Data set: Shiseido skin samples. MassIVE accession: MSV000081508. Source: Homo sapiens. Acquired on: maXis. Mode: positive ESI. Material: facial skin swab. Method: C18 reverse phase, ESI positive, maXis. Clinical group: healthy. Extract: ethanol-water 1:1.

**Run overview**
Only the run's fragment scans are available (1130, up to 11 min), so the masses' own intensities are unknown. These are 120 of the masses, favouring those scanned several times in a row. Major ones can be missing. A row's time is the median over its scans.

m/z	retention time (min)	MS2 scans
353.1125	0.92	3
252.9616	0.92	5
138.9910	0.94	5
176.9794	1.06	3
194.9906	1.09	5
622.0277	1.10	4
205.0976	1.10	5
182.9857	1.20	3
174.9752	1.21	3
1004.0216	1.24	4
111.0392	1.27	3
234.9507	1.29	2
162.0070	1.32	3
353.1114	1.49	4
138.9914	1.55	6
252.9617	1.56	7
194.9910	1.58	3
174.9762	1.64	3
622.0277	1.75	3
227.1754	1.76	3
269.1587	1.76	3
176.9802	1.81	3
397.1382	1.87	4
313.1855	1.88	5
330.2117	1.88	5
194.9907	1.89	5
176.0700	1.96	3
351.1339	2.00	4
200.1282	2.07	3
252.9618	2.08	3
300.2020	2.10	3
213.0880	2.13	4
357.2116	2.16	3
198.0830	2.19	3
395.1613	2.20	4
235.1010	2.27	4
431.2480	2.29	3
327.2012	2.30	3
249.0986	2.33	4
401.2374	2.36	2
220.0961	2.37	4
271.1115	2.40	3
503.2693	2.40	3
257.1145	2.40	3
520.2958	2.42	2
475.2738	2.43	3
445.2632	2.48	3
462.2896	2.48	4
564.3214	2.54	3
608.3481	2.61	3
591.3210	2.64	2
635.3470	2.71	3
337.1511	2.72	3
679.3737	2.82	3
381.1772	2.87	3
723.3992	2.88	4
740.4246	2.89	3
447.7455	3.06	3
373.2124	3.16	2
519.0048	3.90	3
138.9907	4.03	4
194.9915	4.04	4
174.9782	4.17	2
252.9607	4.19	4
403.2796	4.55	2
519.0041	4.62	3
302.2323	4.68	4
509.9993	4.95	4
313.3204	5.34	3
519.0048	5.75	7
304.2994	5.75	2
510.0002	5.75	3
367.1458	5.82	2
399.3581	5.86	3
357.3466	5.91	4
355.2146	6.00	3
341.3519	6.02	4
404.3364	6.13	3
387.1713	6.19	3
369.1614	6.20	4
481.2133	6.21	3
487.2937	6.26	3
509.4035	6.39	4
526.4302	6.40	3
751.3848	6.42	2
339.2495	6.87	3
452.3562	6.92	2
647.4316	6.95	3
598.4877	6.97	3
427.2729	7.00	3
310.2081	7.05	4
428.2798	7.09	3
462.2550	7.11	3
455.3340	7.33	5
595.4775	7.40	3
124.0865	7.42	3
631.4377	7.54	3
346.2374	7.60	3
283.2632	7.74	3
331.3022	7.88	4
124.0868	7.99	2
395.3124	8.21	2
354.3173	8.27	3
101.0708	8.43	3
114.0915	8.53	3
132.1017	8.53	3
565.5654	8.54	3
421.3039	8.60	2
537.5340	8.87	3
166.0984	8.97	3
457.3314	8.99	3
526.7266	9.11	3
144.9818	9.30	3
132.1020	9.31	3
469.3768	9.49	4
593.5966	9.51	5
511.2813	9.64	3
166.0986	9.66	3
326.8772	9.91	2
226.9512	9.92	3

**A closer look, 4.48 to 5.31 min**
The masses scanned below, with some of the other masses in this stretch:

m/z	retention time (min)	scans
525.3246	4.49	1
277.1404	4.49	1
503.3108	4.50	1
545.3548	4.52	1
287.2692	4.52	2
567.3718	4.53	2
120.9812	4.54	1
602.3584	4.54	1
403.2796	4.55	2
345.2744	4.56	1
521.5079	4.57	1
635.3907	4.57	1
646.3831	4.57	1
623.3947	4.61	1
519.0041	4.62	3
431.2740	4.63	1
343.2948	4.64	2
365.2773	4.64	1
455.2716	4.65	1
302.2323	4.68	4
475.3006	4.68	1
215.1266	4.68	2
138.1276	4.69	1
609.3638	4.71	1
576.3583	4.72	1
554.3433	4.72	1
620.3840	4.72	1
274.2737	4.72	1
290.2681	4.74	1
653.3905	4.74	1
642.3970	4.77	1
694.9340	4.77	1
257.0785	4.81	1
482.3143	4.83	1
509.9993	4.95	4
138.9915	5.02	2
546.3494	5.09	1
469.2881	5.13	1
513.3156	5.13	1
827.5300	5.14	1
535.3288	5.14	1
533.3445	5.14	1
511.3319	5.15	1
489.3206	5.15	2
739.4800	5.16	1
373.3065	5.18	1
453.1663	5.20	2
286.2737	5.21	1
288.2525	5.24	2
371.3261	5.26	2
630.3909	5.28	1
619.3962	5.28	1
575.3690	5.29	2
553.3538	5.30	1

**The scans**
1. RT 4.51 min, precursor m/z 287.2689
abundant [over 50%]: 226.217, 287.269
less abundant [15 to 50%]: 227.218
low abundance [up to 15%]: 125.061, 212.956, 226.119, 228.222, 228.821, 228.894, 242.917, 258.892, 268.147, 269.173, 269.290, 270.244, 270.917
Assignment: Ion C16H35N2O2+, likely [M+H]+ of C16H34N2O2; structure open. This scan alone may not settle the call. (p = 0.91).
Peaks:
  287.269 C16H35N2O2+ precursor
  270.244 C16H32NO2+
  226.217 C14H28NO+
Ranked candidates for C16H34N2O2 [M+H]+:
  N-[2-(2-hydroxyethylamino)ethyl]dodecanamide, CCCCCCCCCCCC(=O)NCCNCCO (0.35)
  other (0.65)

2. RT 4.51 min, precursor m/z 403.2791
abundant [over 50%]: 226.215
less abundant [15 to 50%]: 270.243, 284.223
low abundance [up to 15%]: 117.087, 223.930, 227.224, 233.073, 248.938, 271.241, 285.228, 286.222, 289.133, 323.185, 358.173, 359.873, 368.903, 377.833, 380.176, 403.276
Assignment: Best ion formula, uncertain: C20H39N2O6+. (p = 0.67).
Peaks:
  403.276 C20H39N2O6+ precursor
  284.223 C16H30NO3+
  270.243 C16H32NO2+
  226.215 C14H28NO+
Ranked candidates for C20H38N2O6 [M+H]+:
  CCCCCCCCCCCC(=O)N(CCO)CCN(CC(=O)O)CC(=O)O (0.28)
  CCCCCCCCCCCC(=O)NCCN(CCOCC(=O)O)CC(=O)O (0.10)
  other (0.62)

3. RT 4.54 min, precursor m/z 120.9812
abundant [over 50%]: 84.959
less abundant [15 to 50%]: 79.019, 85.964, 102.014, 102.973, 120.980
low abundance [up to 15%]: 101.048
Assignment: Reads as inorganic or metal-containing ion. This scan alone may not settle the call. (p = 0.71)

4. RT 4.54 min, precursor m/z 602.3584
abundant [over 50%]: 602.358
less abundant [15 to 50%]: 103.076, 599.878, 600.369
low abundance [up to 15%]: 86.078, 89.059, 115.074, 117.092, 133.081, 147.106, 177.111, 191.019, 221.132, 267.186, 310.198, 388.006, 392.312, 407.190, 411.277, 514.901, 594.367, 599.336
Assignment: Fragments with one fitting formula: 89.059 C4H9O2+. Possible markers: 89.059 (polyethylene glycol unit). Formula: undetermined. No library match.

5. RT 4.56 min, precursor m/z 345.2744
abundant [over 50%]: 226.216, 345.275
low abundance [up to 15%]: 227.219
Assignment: [M+H]+ of C18H36N2O4; probably CCCCCCCCCCCC(=O)NCCN(CCO)CC(=O)O or a near isomer. (p = 0.70). Class: Carboxylic acids and derivatives.
Peaks:
  345.275 C18H37N2O4+ precursor
  226.216 C14H28NO+

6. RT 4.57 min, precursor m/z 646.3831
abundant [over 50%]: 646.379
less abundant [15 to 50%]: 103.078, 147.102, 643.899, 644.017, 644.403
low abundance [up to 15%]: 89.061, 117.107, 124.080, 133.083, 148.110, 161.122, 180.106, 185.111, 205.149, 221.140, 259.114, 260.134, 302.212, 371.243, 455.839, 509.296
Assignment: Fragments with one fitting formula: 89.061 C4H9O2+. Possible markers: 89.061 (polyethylene glycol unit). Formula: undetermined. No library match.

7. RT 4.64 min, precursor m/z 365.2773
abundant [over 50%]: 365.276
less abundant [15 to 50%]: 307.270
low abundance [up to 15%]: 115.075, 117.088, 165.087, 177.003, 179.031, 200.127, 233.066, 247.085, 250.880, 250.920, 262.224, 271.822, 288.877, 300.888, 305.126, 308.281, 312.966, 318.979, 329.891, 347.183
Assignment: Best ion formula, uncertain: C19H38N2NaO3+. This scan alone may not settle the call.

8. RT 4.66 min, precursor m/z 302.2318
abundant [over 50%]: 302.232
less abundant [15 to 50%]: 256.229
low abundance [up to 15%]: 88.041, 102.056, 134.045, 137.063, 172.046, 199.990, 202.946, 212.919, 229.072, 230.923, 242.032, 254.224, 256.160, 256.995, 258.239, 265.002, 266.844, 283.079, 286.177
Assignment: Ion C16H32NO4+, likely [M+H]+ of C16H31NO4; structure open. (p = 0.79). Class: Carboxylic acids and derivatives.
Peaks:
  302.232 C16H32NO4+ precursor
  256.229 C15H30NO2+
  134.045 C4H8NO4+
  102.056 C4H8NO2+
Ranked candidates for C16H31NO4 [M+H]+:
  2-[carboxymethyl(dodecyl)amino]acetic acid, CCCCCCCCCCCCN(CC(=O)O)CC(=O)O (0.16)
  other (0.84)

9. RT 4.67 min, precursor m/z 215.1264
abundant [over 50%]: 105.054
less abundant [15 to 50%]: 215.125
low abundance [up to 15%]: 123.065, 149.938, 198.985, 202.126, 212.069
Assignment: Fragments with one fitting formula: 105.054 C4H9O3+. Candidate ion formulas, none certain: C11H19O4+ 0.12. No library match.

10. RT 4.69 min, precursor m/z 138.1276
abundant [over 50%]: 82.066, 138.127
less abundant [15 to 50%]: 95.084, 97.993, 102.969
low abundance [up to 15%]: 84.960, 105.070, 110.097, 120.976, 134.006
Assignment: Ion C9H16N+, likely [M+H]+ of C9H15N; structure open. (p = 0.82).
Peaks:
  138.127 C9H16N+ precursor
  110.097 C7H12N+
  95.084 C7H11+
  82.066 C5H8N+
Ranked candidates for C9H15N [M+H]+:
  3,6-dimethylhept-2-enenitrile, CC(=CC#N)CCC(C)C (0.05)
  2,3,5-trimethylhexa-2,5-dien-1-imine, C=C(C)CC(C)=C(C)C=N (0.04)
  CCC=CN1C=CCCC1 (in silico) (0.04)
  other (0.87)

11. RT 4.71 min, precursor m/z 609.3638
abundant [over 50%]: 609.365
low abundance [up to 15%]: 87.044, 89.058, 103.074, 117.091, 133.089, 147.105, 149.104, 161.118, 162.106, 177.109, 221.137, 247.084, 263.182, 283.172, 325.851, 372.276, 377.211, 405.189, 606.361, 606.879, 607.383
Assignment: Fragments with one fitting formula: 87.044 C4H7O2+. Formula: undetermined. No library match.

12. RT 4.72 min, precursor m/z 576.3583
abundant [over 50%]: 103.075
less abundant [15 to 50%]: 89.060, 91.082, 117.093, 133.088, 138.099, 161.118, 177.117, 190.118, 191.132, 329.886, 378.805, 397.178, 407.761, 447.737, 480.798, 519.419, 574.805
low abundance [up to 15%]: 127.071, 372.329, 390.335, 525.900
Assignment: Ion formula C25H54NO13+; adduct and structure open. This scan alone may not settle the call.

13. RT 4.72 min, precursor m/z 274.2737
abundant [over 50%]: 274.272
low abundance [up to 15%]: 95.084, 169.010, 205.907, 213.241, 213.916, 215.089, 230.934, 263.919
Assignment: Best ion formula, uncertain: C16H36NO2+. This scan alone may not settle the call.

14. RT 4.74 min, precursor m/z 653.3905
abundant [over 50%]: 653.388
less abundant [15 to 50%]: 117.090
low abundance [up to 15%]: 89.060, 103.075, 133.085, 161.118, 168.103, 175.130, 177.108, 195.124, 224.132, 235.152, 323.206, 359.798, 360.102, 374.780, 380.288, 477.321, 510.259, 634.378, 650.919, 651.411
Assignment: Fragments with one fitting formula: 89.060 C4H9O2+. Possible markers: 89.060 (polyethylene glycol unit). Formula: undetermined. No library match.

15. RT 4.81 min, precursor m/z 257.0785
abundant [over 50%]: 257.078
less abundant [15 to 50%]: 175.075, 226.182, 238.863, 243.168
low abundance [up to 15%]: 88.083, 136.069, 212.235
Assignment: Best ion formula, uncertain: C13H14NaO4+. Another ion of the same compound would help confirm this.

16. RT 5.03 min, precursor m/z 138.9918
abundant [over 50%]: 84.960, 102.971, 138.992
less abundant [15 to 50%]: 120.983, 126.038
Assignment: Probably not a sample metabolite as such: calcium adduct ion, CaCH7O5+. (p = 0.79)

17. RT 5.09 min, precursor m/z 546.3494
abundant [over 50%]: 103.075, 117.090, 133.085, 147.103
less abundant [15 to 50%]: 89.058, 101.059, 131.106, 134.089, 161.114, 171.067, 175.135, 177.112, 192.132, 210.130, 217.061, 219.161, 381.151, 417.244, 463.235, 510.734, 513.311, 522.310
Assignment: Formula: undetermined. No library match.

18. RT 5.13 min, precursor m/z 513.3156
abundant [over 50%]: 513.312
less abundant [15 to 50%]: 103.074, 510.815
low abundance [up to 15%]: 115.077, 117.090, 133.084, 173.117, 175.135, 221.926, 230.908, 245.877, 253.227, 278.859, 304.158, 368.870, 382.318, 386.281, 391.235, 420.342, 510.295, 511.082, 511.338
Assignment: Fragments with one fitting formula: 115.077 C6H11O2+. Formula: undetermined. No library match.

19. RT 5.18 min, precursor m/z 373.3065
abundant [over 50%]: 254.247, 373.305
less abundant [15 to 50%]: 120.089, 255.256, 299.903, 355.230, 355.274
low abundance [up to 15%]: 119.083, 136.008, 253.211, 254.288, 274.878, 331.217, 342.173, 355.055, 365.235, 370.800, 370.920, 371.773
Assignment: Tentatively CCCCCCCCCCCCCC(=O)NCCN(CCO)CC(=O)O or a related isomer (C20H40N2O4, [M+H]+). (p = 0.56).
Peaks:
  373.305 C20H41N2O4+ precursor
  254.247 C16H32NO+
  119.083 C4H11N2O2+

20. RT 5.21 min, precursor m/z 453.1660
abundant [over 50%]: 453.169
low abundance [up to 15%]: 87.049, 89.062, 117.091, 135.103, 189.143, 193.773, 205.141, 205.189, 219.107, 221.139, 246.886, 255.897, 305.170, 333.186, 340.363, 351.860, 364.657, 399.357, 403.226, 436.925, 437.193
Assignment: Best ion formula, uncertain: C24H30KO6+. Another ion of the same compound would help confirm this.

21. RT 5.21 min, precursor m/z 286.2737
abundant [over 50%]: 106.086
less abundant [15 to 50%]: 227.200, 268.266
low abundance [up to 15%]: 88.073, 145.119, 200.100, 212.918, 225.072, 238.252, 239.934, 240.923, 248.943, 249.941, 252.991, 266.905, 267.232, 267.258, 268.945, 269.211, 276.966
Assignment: Ion C17H36NO2+, likely [M+H]+ of C17H35NO2; structure open. This scan alone may not settle the call. (p = 0.88).
Peaks:
  268.266 C17H34NO+
  238.252 C16H32N+
  227.200 C14H27O2+
  106.086 C4H12NO2+

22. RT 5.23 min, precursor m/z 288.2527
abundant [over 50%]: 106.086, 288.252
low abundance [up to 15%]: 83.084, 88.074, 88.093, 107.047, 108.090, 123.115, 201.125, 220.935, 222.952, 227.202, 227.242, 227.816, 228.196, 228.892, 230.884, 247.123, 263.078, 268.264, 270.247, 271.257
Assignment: Tentatively Lauryl diethanolamide, CCCCCCCCCCCC(=O)N(CCO)CCO or a related isomer (C16H33NO3, [M+H]+). (p = 0.56). Class: Fatty Acyls. This scan alone may not settle the call.
Peaks:
  288.252 C16H34NO3+ precursor
  228.196 C13H26NO2+
  227.202 C14H27O2+
  106.086 C4H12NO2+
  88.074 C4H10NO+
Ranked candidates for C16H33NO3 [M+H]+:
  Lauryl diethanolamide, CCCCCCCCCCCC(=O)N(CCO)CCO (0.31)
  other (0.69)

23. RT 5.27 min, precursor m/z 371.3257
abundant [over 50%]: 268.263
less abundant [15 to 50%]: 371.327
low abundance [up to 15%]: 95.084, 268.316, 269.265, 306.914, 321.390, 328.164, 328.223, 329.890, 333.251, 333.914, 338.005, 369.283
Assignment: Best ion formula, uncertain: C21H43N2O3+. (p = 0.77).
Peaks:
  371.327 C21H43N2O3+ precursor
  268.263 C17H34NO+

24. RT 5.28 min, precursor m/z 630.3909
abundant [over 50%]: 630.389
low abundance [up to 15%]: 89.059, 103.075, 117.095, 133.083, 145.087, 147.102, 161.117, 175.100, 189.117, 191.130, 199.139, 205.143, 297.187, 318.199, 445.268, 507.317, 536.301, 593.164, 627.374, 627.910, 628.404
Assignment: Fragments with one fitting formula: 89.059 C4H9O2+. Possible markers: 89.059 (polyethylene glycol unit). Formula: undetermined. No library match.

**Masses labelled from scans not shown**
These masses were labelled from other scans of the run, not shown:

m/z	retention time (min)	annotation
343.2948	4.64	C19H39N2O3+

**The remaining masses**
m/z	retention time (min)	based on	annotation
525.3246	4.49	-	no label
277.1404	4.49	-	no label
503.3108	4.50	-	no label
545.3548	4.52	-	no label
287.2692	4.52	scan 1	probably C16H34N2O2 [M+H]+
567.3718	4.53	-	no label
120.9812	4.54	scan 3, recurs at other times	probably an inorganic or metal-containing ion (perhaps background, or a peak's tail)
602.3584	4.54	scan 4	no label
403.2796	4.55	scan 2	tentatively C20H39N2O6+
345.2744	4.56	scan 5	likely CCCCCCCCCCCC(=O)NCCN(CCO)CC(=O)O or an isomer, C18H36N2O4 [M+H]+, usually a lab contaminant
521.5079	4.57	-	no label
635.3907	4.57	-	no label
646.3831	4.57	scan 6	no label
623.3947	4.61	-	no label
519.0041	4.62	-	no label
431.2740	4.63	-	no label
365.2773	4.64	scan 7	tentatively C19H38N2NaO3+
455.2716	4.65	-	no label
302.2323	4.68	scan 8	probably C16H31NO4 [M+H]+
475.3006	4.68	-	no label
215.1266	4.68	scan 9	no label
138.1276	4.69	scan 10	probably C9H15N [M+H]+
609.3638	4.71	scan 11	no label
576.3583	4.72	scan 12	probably C25H54NO13+
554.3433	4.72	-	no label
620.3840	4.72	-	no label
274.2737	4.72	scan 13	tentatively C16H36NO2+
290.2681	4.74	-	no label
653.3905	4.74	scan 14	no label
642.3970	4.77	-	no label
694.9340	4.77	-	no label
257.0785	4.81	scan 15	tentatively C13H14NaO4+
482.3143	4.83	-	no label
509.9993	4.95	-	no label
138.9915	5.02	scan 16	probably a calcium adduct ion
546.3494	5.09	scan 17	no label
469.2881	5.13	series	probably an ethoxylated polymer, in a series 44.026 Da apart in neutral mass
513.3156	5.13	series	probably an ethoxylated polymer, in a series 44.026 Da apart in neutral mass
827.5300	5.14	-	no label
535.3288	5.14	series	probably an ethoxylated polymer, in a series 44.026 Da apart in neutral mass
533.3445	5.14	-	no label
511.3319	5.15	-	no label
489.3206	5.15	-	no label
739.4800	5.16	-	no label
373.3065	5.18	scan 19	tentatively CCCCCCCCCCCCCC(=O)NCCN(CCO)CC(=O)O or an isomer, C20H40N2O4 [M+H]+, usually a lab contaminant
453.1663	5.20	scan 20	tentatively C24H30KO6+
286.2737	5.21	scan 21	probably C17H35NO2 [M+H]+
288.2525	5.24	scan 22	tentatively Lauryl diethanolamide or an isomer, C16H33NO3 [M+H]+, usually a lab contaminant
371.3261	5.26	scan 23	tentatively C21H43N2O3+
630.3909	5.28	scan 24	no label
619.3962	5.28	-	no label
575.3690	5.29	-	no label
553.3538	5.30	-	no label